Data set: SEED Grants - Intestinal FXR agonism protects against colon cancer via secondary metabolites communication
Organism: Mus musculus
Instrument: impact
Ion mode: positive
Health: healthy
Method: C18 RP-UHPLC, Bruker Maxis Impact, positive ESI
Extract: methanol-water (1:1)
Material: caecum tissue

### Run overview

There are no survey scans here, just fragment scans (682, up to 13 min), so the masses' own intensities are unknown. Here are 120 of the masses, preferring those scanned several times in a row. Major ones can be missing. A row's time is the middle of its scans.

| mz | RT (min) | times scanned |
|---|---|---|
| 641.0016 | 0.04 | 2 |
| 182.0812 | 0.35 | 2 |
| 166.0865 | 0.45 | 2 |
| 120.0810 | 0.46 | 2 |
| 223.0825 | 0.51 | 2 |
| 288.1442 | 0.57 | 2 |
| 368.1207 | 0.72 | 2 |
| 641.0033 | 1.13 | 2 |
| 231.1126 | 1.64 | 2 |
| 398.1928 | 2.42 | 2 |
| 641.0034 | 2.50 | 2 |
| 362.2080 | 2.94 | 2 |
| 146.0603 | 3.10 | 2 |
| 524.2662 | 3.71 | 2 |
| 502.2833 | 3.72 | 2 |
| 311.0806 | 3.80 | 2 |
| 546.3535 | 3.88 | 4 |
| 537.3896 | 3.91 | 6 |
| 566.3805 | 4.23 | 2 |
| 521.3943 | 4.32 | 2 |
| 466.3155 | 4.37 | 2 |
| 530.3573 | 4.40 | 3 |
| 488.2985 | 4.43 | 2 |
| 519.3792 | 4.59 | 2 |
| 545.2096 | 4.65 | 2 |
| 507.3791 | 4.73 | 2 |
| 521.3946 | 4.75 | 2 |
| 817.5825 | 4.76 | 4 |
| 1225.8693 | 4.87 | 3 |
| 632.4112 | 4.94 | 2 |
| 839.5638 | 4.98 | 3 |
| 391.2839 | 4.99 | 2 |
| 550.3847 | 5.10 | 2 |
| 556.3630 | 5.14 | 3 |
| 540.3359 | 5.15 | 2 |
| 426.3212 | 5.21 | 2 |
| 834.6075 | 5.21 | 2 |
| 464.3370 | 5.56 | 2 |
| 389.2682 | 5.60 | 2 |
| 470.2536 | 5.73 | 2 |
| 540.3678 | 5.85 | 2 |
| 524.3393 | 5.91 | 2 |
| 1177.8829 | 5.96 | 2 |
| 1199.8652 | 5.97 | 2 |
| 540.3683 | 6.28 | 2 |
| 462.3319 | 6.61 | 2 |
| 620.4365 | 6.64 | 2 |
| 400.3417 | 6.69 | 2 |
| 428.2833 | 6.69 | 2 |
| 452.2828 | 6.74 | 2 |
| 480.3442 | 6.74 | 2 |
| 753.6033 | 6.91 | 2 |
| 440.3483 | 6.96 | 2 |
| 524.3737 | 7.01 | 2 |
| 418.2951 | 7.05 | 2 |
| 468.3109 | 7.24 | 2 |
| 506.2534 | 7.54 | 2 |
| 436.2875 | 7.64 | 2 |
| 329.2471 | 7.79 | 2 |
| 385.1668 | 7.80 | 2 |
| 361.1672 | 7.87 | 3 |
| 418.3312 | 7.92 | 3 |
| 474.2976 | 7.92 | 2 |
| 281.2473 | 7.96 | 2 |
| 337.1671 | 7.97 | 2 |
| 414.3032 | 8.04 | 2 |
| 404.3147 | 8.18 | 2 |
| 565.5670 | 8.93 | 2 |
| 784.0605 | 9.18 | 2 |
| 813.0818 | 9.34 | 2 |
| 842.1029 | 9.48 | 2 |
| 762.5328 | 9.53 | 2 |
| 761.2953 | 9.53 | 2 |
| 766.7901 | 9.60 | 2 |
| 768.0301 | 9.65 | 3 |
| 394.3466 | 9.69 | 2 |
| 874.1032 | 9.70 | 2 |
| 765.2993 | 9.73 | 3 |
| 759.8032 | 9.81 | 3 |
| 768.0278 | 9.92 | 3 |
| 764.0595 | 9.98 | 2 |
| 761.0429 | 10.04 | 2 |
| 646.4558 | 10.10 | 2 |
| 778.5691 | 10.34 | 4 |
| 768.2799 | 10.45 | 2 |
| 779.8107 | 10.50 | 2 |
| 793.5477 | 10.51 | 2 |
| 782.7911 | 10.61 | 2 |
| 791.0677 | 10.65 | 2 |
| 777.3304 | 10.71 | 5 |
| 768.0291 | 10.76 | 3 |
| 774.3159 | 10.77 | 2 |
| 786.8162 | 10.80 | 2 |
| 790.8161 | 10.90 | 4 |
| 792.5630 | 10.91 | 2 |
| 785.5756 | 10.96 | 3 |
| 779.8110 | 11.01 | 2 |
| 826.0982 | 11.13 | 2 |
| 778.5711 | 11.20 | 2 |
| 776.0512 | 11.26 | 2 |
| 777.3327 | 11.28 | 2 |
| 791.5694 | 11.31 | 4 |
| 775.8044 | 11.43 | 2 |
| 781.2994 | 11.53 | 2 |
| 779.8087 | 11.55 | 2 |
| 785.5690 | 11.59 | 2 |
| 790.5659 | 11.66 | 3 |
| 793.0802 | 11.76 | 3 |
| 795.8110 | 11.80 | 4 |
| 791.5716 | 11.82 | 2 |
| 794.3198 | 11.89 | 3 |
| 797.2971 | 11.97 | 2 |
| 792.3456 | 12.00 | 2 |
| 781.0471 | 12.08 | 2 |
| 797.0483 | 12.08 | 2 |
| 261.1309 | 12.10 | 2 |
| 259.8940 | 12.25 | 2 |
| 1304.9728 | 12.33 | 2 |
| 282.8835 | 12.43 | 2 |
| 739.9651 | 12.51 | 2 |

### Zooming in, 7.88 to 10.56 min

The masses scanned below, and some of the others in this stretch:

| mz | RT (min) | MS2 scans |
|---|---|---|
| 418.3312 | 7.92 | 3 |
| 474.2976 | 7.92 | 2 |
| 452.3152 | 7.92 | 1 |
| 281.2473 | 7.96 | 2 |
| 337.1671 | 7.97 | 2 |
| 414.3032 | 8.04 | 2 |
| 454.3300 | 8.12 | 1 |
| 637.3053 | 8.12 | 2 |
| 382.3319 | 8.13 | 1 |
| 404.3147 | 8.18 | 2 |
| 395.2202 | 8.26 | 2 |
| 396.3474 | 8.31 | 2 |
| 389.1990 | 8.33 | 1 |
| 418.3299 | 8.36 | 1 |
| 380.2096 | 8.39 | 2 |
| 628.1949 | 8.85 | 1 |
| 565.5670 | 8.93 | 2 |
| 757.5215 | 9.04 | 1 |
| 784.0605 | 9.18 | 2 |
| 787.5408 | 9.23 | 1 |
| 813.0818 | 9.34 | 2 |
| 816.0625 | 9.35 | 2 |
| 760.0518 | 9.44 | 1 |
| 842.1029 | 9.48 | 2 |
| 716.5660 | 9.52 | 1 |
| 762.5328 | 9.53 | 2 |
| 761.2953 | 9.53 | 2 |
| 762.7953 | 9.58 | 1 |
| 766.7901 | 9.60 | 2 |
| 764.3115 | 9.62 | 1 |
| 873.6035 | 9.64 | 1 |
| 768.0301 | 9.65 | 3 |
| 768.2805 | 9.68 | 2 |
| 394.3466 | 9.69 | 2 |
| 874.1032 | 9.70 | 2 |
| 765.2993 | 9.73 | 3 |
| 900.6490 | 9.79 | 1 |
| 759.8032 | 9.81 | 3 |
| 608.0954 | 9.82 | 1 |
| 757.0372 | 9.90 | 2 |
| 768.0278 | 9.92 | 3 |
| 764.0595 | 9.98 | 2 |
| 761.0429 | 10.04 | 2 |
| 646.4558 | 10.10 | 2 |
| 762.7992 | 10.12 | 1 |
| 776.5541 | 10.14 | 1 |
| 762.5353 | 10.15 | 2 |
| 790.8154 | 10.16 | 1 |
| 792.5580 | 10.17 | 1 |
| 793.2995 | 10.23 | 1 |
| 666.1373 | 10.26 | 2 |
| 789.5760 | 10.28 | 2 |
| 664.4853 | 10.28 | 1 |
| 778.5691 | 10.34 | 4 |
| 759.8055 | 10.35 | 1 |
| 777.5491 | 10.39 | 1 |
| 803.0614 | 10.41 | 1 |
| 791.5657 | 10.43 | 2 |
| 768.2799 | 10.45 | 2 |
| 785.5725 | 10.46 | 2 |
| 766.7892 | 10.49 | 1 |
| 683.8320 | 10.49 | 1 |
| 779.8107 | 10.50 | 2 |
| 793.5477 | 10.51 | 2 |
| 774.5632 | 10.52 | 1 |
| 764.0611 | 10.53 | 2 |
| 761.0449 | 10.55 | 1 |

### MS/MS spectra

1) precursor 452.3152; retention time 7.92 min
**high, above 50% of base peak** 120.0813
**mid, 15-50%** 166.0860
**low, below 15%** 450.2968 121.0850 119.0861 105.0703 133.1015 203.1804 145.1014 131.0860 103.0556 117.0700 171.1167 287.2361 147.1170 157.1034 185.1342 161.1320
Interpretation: C29H41NO3, seen as [M+H]+: FA 20:4 amide of phenylalanine. The chain is known only by its carbons and double bonds. (N-acyl amide).
Annotated peaks:
  105.0703 = C8H9+
  117.0700 = C9H9+
  119.0861 = C9H11+
  120.0813 = C8H10N+
  131.0860 = C10H11+
  133.1015 = C10H13+
  145.1014 = C11H13+
  147.1170 = C11H15+
  161.1320 = C12H17+
  166.0860 = C9H12NO2+
  171.1167 = C13H15+
  203.1804 = C15H23+
  287.2361 = C20H31O+

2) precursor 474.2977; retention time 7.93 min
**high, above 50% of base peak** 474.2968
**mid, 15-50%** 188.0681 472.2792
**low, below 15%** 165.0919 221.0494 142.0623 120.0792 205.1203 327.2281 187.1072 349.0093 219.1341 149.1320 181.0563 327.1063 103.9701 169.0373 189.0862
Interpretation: Elutes with scan 1, and together they fit one molecule, C29H41NO3, as [M+H]+ there and [M+Na]+ here. A weak lead: FA 20:4 amide of phenylalanine, C29H41NO3, [M+Na]+. This ion alone may not settle the call. (p = 0.57).
Annotated peaks:
  120.0792 = C6H11NNa+
  142.0623 = C8H9NNa+
  149.1320 = C11H17+
  165.0919 = C10H13O2+
  188.0681 = C9H11NNaO2+
  205.1203 = C11H18NaO2+
  474.2968 = precursor

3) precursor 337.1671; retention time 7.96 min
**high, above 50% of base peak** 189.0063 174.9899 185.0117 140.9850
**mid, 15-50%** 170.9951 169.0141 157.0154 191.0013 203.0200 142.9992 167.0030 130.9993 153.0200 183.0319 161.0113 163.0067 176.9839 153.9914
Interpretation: Likely metal adduct ion. (p = 0.71)

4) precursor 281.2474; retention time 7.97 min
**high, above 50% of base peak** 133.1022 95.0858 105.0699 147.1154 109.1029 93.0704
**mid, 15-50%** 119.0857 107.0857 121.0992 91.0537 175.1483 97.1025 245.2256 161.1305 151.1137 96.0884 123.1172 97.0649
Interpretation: Ion formula C18H33O2+; adduct and structure open. (p = 0.98). Likely class: Fatty Acyls. A better scan would help confirm this.
Annotated peaks:
  91.0537 = C7H7+
  93.0704 = C7H9+
  95.0858 = C7H11+
  97.0649 = C6H9O+
  105.0699 = C8H9+
  107.0857 = C8H11+
  119.0857 = C9H11+
  123.1172 = C9H15+
  133.1022 = C10H13+
  245.2256 = C18H29+ (2 H2O lost)

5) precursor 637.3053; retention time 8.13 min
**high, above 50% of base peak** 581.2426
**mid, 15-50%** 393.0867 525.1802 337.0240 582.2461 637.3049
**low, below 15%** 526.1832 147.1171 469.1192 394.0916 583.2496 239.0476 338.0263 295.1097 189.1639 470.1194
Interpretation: Best ion formula, uncertain: C33H51O8P2+. (p = 0.58).
Annotated peaks:
  147.1171 = C11H15+
  239.0476 = C11H12O4P+
  337.0240 = C11H15O8P2+
  393.0867 = C15H23O8P2+
  469.1192 = C21H27O8P2+
  525.1802 = C25H35O8P2+
  581.2426 = C29H43O8P2+ (C4H8 lost)
  637.3049 = precursor
Structure candidates for C33H50O8P2 [M+H]+, most likely first:
  CC(C)(C)c1ccc(OP2(=O)OCC3(CO2)COP(=O)(Oc2ccc(C(C)(C)C)cc2C(C)(C)C)OC3)c(C(C)(C)C)c1: 47%
  something else: 53%

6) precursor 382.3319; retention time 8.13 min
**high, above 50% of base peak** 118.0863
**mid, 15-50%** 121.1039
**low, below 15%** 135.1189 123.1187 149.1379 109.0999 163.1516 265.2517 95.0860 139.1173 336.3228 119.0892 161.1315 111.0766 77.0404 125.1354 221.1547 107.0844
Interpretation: A weak lead: FA 18:1 amide of valine, C23H43NO3, [M+H]+. (p = 0.50).
Annotated peaks:
  95.0860 = C7H11+
  118.0863 = C5H12NO2+

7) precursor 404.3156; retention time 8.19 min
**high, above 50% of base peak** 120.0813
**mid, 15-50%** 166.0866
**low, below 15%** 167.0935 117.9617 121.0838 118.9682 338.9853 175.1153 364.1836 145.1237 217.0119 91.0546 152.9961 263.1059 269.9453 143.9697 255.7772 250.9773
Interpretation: Elutes with scan 6, and the two masses fit one molecule, C23H43NO3, as [M+H]+ there and [M+Na]+ here. Without that clue: [M+H]+ of C25H41NO3; probably Phe-C16:0, CCCCCCCCCCCCCCCC(=O)NC(Cc1ccccc1)C(=O)O or a near isomer. (p = 0.76). Likely class: Carboxylic acids and derivatives.
Annotated peaks:
  91.0546 = C7H7+
  120.0813 = C8H10N+
  166.0866 = C9H12NO2+
  167.0935 = C9H13NO2+•
Structure candidates for C25H41NO3 [M+H]+, most likely first:
  Phe-C16:0, CCCCCCCCCCCCCCCC(=O)NC(Cc1ccccc1)C(=O)O: 47%
  something else: 53%

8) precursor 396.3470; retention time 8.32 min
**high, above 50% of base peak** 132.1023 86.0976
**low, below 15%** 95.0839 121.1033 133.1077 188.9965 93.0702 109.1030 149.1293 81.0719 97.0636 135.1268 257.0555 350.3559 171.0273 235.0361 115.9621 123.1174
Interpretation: Ion formula C24H46NO3+; adduct and structure open. A better scan would help confirm this.

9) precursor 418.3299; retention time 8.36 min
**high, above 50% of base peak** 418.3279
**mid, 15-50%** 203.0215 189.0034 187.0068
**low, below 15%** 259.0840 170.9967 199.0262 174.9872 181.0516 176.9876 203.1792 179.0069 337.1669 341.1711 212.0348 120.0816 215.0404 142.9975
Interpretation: Best ion formula, uncertain: C24H45NNaO3+. This ion alone may not settle the call.

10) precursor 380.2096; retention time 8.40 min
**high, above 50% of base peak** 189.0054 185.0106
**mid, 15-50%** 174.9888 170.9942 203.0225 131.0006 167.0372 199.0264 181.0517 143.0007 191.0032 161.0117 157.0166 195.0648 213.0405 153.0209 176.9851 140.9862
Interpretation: Likely metal adduct ion. (p = 0.60)

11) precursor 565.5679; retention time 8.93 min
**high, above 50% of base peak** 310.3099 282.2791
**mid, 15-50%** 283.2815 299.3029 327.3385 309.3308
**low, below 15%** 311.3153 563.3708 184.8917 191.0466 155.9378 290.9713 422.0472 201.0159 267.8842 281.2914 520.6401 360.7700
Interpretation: [M+H]+ of C36H72N2O2; probably N-[2-(hexadecanoylamino)ethyl]octadecanamide, CCCCCCCCCCCCCCCCCC(=O)NCCNC(=O)CCCCCCCCCCCCCCC or a near isomer. (p = 0.73). Likely class: Fatty Acyls. A better scan would help confirm this.
Annotated peaks:
  282.2791 = C18H36NO+
  310.3099 = C20H40NO+
  327.3385 = C20H43N2O+

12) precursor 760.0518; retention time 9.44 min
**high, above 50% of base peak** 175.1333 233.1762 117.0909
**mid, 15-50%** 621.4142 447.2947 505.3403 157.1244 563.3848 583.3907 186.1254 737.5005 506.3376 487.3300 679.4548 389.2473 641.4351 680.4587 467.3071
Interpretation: No annotation.

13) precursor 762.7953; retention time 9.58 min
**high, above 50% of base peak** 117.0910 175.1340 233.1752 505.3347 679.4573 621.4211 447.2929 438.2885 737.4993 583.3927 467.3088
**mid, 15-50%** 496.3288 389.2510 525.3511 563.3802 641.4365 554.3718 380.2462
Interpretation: Low-mass fragments fit 117.0910 C6H13O2+.

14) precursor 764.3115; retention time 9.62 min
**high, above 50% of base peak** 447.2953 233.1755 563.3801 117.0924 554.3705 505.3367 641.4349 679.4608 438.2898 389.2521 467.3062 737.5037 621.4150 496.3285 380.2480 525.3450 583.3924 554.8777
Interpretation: Unassigned.

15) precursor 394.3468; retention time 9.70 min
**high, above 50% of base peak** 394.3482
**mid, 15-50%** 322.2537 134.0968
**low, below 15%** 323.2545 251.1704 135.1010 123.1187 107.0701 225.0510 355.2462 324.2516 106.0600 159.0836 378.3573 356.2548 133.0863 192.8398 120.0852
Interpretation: [M+H]+ of C28H43N; probably DODPA, CC(C)(C)CC(C)(C)c1ccc(Nc2ccc(C(C)(C)CC(C)(C)C)cc2)cc1 or a near isomer. (p = 0.74). Likely class: Benzene and substituted derivatives. A better scan would help confirm this.
Annotated peaks:
  134.0968 = C9H12N+
  322.2537 = C23H32N+ (C5H12 lost)
  394.3482 = precursor
Structure candidates for C28H43N [M+H]+, most likely first:
  DODPA, CC(C)(C)CC(C)(C)c1ccc(Nc2ccc(C(C)(C)CC(C)(C)C)cc2)cc1: 43%
  CCCCCC(C)(C)c1ccc(Nc2ccc(C(C)(C)CCCCC)cc2)cc1: 9%
  CCCC(C)C(C)(C)c1ccc(Nc2ccc(C(C)(C)C(C)CCC)cc2)cc1: 3%
  something else: 45%

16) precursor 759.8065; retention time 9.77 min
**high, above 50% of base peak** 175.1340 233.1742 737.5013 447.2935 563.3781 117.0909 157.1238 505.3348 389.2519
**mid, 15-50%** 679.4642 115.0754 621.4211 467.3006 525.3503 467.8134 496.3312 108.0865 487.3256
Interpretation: Low-mass fragments fit 117.0909 C6H13O2+, 115.0754 C6H11O2+.

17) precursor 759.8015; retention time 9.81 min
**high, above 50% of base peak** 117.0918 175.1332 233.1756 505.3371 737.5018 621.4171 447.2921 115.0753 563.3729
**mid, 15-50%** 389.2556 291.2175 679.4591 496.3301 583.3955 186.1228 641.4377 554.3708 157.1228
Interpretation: Low-mass fragments fit 157.1228 C9H17O2+, 117.0918 C6H13O2+, 115.0753 C6H11O2+.

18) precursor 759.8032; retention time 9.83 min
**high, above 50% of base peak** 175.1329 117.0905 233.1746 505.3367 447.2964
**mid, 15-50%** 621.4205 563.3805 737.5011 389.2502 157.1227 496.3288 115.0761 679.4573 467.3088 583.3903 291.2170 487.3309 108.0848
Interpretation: Low-mass fragments fit 157.1227 C9H17O2+, 115.0761 C6H11O2+.

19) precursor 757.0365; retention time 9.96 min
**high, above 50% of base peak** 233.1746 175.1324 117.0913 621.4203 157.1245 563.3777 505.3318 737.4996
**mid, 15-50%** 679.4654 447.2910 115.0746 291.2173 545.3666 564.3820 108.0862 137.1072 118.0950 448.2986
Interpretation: Low-mass fragments fit 137.1072 C8H13N2+, 117.0913 C6H13O2+.

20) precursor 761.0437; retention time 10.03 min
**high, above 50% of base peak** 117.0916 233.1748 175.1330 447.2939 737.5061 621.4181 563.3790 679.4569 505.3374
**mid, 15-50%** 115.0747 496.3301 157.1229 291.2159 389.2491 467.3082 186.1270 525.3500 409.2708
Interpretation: Low-mass fragments fit 157.1229 C9H17O2+, 117.0916 C6H13O2+.

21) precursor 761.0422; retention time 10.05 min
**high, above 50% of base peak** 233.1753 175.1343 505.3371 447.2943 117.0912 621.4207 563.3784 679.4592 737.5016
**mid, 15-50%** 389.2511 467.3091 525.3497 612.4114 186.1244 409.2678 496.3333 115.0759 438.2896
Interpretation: Low-mass fragments fit 117.0912 C6H13O2+, 115.0759 C6H11O2+.

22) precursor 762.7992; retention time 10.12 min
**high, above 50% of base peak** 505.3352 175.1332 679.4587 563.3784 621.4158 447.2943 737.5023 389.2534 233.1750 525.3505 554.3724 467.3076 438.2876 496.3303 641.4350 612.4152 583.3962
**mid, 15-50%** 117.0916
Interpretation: Low-mass fragments fit 117.0916 C6H13O2+.

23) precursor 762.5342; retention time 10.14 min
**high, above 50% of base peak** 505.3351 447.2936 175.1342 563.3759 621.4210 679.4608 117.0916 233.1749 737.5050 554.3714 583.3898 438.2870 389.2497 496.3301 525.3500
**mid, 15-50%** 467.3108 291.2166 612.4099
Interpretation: Low-mass fragments fit 117.0916 C6H13O2+.

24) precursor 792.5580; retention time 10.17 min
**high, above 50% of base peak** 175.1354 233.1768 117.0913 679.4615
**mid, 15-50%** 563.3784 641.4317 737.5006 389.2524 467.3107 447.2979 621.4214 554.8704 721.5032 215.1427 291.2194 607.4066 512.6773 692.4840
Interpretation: Low-mass fragments fit 117.0913 C6H13O2+.

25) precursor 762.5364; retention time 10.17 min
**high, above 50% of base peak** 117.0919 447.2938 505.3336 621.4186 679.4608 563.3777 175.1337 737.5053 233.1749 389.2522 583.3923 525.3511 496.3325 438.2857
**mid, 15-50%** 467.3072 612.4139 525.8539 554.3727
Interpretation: Low-mass fragments fit 117.0919 C6H13O2+.

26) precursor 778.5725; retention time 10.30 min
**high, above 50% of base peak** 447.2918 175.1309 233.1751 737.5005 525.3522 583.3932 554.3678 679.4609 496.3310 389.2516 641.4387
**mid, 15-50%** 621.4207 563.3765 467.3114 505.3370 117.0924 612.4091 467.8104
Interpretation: Best ion formula, uncertain: C45H81NO7P+. A better scan would help confirm this.

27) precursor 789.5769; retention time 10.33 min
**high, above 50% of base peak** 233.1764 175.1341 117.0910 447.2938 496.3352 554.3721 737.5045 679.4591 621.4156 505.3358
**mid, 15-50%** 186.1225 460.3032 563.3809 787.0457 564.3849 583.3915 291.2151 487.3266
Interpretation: Low-mass fragments fit 117.0910 C6H13O2+.

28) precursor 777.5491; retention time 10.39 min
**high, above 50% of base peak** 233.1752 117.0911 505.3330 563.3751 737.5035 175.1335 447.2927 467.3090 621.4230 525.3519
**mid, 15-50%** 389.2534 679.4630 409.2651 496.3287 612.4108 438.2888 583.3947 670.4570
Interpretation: Low-mass fragments fit 117.0911 C6H13O2+.

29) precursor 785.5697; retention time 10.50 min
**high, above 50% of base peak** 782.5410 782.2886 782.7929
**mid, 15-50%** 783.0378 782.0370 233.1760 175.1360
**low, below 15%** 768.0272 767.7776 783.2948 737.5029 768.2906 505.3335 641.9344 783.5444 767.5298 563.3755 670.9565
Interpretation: No confident match or formula.

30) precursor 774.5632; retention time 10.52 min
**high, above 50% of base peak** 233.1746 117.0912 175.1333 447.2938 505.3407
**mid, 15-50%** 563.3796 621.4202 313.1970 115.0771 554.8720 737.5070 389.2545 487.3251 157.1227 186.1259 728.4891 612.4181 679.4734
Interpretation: Low-mass fragments fit 157.1227 C9H17O2+, 117.0912 C6H13O2+.

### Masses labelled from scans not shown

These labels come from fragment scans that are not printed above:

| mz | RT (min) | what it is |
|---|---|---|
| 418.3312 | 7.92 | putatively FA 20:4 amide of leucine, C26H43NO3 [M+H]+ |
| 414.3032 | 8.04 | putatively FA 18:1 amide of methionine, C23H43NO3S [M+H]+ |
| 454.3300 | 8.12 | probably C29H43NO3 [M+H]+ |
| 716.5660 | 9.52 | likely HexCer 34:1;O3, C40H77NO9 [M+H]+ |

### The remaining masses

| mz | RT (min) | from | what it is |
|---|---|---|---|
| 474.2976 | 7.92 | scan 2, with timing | probably [M+Na]+ of the molecule that gives 452.3152 (putatively FA 20:4 amide of phenylalanine) |
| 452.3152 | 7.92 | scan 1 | putatively FA 20:4 amide of phenylalanine, C29H41NO3 [M+H]+ |
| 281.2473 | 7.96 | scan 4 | probably C18H33O2+ |
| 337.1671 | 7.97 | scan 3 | probably a metal adduct ion |
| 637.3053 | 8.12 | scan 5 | tentatively C33H51O8P2+ |
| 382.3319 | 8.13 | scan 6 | tentatively FA 18:1 amide of valine, C23H43NO3 [M+H]+ |
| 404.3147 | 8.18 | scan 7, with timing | likely Phe-C16:0 or an isomer, C25H41NO3 [M+H]+, though it may just be [M+Na]+ of the molecule that gives 382.3319 (tentatively FA 18:1 amide of valine) |
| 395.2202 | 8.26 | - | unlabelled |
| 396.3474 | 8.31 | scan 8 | probably C24H46NO3+ |
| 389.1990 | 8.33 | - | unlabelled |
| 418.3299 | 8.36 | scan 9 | tentatively C24H45NNaO3+ |
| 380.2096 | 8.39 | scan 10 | probably a metal adduct ion |
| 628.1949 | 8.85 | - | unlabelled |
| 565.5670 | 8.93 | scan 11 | likely N-[2-(hexadecanoylamino)ethyl]octadecanamide or an isomer, C36H72N2O2 [M+H]+, usually a lab contaminant |
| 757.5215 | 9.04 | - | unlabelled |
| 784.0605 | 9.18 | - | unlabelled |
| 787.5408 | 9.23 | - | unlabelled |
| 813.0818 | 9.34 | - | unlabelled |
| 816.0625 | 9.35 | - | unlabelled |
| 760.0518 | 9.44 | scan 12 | unlabelled |
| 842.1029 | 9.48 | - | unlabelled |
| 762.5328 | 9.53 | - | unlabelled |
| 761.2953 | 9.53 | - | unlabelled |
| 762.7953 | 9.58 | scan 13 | unlabelled |
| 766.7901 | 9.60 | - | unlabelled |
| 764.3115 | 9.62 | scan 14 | unlabelled |
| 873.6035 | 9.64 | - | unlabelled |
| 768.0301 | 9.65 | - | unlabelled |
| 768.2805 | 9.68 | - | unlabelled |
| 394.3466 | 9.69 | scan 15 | likely DODPA or an isomer, C28H43N [M+H]+, usually a lab contaminant |
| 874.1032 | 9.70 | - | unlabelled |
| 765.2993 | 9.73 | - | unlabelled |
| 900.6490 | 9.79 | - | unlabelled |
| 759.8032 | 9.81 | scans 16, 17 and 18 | unlabelled |
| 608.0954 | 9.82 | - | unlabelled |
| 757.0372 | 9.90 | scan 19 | unlabelled |
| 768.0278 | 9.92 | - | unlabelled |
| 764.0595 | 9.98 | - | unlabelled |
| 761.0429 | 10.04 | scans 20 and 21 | unlabelled |
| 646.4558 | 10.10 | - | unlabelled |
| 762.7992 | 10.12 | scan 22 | unlabelled |
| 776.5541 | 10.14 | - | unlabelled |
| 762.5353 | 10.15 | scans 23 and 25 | unlabelled |
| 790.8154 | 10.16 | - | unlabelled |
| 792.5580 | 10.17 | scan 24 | unlabelled |
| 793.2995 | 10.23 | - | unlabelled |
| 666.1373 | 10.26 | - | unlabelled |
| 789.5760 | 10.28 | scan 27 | unlabelled |
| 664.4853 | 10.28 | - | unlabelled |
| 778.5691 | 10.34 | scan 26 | tentatively C45H81NO7P+ |
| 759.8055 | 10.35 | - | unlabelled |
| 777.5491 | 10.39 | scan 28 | unlabelled |
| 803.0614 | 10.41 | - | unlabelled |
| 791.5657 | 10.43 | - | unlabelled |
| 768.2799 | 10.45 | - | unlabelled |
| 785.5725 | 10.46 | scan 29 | unlabelled |
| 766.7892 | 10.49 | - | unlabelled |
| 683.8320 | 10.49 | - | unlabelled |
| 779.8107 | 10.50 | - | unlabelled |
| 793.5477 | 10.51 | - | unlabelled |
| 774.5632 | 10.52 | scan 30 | unlabelled |
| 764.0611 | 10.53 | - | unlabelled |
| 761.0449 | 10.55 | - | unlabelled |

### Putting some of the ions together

- At 7.92 min, 2 masses probably come from one molecule, putatively FA 20:4 amide of phenylalanine (C29H41NO3): 452.3152 [M+H]+ and 474.2976 [M+Na]+.